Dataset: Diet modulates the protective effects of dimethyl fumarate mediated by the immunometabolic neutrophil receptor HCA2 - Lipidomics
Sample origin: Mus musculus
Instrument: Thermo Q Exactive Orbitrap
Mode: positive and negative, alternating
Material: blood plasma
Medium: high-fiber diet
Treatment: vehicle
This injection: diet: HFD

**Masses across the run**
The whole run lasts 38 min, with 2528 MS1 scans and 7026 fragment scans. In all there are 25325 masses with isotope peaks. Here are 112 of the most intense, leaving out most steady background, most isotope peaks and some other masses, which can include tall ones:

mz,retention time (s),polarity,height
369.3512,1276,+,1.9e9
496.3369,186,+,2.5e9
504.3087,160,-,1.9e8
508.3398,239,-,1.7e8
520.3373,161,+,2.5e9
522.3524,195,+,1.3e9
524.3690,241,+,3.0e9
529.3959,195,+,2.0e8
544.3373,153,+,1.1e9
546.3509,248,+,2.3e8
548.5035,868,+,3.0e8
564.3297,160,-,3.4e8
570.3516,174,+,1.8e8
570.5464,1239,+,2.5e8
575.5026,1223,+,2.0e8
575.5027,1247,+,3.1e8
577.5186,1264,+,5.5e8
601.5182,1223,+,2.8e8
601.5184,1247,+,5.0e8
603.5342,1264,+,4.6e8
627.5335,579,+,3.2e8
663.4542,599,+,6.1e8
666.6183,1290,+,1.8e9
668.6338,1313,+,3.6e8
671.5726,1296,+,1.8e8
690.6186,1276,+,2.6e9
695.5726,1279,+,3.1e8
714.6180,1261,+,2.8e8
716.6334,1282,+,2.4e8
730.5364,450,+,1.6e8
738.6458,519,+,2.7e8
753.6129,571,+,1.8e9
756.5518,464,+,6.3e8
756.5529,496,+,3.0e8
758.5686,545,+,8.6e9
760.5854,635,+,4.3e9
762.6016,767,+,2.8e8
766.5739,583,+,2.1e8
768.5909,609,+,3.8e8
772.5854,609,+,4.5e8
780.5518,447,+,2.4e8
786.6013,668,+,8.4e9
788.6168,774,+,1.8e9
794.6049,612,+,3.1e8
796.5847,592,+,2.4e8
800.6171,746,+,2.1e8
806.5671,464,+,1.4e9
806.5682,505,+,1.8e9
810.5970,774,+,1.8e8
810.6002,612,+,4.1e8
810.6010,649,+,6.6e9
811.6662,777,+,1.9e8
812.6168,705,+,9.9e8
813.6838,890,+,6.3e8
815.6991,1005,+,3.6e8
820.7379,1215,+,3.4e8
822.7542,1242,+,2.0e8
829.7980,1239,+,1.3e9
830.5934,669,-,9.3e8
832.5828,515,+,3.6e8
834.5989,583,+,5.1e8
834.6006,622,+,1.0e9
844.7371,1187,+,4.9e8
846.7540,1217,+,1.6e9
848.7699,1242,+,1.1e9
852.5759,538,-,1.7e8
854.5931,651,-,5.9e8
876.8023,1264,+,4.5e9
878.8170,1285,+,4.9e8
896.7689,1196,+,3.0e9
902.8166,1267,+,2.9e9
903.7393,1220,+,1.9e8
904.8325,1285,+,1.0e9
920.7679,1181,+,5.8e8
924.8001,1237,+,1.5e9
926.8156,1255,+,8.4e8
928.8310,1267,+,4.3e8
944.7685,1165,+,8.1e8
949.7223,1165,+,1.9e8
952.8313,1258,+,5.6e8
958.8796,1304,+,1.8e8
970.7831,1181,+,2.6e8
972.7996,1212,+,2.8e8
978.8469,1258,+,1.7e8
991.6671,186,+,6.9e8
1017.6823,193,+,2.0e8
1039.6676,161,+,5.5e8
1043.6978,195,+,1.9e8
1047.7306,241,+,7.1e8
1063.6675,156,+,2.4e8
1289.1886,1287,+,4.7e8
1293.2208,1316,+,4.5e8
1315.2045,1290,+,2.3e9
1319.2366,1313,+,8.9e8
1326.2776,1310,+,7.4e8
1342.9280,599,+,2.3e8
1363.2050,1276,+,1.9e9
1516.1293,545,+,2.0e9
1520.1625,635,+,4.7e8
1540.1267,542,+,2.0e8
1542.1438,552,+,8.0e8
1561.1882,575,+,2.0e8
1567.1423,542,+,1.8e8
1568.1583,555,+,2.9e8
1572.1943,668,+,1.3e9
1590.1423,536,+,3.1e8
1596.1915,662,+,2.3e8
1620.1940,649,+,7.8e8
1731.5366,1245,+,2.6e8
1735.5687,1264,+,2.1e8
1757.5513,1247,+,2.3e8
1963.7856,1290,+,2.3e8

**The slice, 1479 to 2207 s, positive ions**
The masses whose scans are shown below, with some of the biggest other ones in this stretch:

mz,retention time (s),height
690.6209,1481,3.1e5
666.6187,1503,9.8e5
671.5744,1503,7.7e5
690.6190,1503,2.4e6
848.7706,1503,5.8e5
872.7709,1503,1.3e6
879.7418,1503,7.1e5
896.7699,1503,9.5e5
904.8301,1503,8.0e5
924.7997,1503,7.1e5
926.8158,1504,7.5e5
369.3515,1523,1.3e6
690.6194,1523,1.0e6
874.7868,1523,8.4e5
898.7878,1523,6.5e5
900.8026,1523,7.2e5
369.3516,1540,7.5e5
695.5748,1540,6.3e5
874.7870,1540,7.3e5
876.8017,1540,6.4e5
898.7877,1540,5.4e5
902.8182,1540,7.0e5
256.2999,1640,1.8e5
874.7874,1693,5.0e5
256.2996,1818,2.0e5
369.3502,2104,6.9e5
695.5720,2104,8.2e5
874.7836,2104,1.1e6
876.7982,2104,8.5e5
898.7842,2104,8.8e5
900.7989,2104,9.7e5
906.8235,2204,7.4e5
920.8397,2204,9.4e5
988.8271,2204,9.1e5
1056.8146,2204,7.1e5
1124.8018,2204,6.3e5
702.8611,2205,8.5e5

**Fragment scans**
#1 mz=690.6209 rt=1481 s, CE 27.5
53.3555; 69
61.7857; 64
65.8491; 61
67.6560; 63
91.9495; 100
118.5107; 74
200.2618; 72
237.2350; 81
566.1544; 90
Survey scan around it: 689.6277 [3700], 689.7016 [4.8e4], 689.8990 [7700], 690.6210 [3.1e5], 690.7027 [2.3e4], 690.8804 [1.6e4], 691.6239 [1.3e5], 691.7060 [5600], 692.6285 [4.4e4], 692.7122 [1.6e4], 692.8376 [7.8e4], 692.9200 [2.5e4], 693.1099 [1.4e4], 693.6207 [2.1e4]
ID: Best ion formula, uncertain: C47H80NO2+. This ion alone may not settle the call. Much of the strong signal is not assigned to this ion.

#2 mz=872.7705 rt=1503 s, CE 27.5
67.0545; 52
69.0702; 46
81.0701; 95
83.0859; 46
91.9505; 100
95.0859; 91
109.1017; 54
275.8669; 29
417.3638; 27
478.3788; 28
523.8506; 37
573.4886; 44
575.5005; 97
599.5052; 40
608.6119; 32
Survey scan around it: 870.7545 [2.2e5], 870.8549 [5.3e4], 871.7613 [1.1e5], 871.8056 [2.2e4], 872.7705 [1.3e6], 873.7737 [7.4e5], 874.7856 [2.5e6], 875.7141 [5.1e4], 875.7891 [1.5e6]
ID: Best ion formula, uncertain: C55H102NO6+. (p = 0.87). Class: Glycerolipids.
Assigned peaks:
  67.0545 C5H7+
  69.0702 C5H9+
  81.0701 C6H9+
  83.0859 C6H11+
  95.0859 C7H11+
  109.1017 C8H13+
  573.4886 C37H65O4+
  575.5005 C37H67O4+
  599.5052 C39H67O4+

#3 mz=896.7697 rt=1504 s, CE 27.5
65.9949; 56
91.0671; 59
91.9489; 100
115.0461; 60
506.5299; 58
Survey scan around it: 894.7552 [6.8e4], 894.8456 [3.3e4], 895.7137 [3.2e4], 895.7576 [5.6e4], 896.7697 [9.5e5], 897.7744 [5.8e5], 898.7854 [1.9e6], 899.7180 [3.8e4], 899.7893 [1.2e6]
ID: Best ion formula, uncertain: C57H102NO6+.

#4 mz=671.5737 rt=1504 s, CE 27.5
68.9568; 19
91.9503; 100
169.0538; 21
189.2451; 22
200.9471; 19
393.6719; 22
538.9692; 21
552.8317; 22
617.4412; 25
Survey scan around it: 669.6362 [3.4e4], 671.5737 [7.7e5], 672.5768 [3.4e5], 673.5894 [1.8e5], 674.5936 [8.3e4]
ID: Likely inorganic or metal-containing ion. (p = 0.65)

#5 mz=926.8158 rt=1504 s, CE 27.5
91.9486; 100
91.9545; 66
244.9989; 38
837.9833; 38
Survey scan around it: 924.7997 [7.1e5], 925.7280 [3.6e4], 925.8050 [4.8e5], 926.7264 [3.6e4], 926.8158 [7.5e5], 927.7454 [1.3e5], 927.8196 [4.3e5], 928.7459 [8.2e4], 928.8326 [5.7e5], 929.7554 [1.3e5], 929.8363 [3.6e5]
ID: Best ion formula, uncertain: C59H108NO6+. Much of the strong signal is not assigned to this ion.

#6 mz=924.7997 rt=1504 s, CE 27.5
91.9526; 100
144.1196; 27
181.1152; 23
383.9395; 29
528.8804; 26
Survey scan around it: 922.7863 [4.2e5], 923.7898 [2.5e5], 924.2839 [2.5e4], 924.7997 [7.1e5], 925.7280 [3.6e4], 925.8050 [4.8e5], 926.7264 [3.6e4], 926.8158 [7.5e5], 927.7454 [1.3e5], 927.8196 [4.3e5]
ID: Best ion formula, uncertain: C59H106NO6+. Much of the strong signal is not assigned to this ion.

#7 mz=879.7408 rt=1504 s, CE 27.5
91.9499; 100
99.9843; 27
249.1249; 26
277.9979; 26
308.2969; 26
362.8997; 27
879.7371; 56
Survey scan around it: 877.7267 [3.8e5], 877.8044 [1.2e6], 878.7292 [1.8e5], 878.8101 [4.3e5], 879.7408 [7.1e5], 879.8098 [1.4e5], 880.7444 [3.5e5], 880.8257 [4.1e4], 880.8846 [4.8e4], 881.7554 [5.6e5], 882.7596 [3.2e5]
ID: Best ion formula, uncertain: C55H100NaO6+. This ion alone may not settle the call. Much of the strong signal is not assigned to this ion.

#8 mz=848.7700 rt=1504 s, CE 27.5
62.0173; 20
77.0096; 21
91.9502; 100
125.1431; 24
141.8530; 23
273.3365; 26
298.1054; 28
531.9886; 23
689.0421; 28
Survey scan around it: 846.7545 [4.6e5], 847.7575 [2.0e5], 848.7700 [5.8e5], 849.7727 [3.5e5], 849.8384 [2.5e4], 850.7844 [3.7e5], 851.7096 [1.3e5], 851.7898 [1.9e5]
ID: Best ion formula, uncertain: C53H102NO6+. This scan alone may not settle the call. Much of the strong signal is not assigned to this ion.

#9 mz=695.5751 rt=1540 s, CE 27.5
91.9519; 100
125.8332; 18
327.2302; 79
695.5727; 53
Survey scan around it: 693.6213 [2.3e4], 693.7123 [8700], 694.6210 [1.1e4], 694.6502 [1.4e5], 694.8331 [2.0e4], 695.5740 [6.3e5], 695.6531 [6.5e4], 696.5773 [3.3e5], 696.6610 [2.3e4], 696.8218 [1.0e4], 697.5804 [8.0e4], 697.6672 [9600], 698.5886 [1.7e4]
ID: Best ion formula, uncertain: C47H76NaO2+. This ion alone may not settle the call.

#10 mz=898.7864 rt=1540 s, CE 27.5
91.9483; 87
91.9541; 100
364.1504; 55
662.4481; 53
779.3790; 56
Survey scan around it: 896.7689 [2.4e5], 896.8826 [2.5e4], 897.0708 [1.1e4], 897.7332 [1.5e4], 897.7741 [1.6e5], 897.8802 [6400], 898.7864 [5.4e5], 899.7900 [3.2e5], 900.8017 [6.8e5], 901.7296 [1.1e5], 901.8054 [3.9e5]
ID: Best ion formula, uncertain: C55H105NNaO6+. This ion alone may not settle the call. Much of the strong signal is not assigned to this ion.

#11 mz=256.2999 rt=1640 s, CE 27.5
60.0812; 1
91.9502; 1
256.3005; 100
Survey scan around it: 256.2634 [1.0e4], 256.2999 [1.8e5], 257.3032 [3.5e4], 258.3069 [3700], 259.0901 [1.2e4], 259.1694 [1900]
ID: [M]+ of C17H38N: Trimethyltetradecylammonium, CCCCCCCCCCCCCC[N+](C)(C)C, or an isomer much like it. (p = 0.92). Class: Organonitrogen compounds.
Assigned peaks:
  60.0812 C3H10N+
  256.3005 C17H38N+ precursor

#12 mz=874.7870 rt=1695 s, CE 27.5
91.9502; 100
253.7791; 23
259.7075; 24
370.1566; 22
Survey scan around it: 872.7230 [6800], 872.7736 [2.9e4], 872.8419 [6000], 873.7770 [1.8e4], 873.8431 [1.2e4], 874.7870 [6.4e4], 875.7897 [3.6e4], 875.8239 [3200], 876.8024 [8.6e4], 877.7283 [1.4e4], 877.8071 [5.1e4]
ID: Best ion formula, uncertain: C55H104NO6+. This scan alone may not settle the call. Much of the strong signal is not assigned to this ion.

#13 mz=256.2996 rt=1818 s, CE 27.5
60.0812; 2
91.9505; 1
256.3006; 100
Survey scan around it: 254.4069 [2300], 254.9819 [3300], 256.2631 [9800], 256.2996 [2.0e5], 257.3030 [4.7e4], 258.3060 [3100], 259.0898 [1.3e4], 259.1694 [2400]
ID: [M]+ of C17H38N: Trimethyltetradecylammonium, CCCCCCCCCCCCCC[N+](C)(C)C, or an isomer much like it. (p = 0.92). Class: Organonitrogen compounds.
Assigned peaks:
  60.0812 C3H10N+
  256.3006 C17H38N+ precursor

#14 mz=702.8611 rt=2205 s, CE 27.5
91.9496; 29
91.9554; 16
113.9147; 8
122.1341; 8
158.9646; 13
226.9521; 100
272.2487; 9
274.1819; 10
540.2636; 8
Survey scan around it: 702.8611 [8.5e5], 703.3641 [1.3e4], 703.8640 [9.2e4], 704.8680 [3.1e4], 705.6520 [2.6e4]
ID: Likely salt cluster ion. (p = 0.76)

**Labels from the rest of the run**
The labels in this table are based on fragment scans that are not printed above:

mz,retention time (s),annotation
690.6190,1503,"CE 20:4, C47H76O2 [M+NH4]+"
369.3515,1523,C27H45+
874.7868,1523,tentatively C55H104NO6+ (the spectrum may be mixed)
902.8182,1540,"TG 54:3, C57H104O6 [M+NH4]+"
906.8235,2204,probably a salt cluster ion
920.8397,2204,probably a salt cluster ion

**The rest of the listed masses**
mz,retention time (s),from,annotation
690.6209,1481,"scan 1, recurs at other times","tentatively C47H80NO2+ (the spectrum may be mixed) (perhaps background, or a peak's tail)"
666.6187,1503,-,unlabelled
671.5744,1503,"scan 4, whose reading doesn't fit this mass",unlabelled
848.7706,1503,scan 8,tentatively C53H102NO6+ (the spectrum may be mixed)
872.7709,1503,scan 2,tentatively C55H102NO6+
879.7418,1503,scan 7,tentatively C55H100NaO6+ (the spectrum may be mixed)
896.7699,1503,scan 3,tentatively C57H102NO6+
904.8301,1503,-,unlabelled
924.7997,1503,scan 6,tentatively C59H106NO6+ (the spectrum may be mixed)
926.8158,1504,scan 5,tentatively C59H108NO6+ (the spectrum may be mixed)
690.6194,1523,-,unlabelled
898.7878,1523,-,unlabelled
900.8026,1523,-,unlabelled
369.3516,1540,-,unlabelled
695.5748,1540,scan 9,tentatively C47H76NaO2+
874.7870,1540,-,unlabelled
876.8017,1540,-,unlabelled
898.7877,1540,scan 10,tentatively C55H105NNaO6+ (the spectrum may be mixed)
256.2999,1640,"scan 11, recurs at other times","Trimethyltetradecylammonium or an isomer, C17H38N [M]+, usually a lab contaminant (perhaps background, or a peak's tail)"
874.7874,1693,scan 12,tentatively C55H104NO6+ (the spectrum may be mixed)
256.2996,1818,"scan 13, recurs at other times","Trimethyltetradecylammonium or an isomer, C17H38N [M]+, usually a lab contaminant (perhaps background, or a peak's tail)"
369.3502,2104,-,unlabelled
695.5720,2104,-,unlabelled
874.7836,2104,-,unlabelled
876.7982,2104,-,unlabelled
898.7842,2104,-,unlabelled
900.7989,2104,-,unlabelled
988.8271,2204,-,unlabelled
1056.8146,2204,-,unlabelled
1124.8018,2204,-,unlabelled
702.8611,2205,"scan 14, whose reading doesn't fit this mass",unlabelled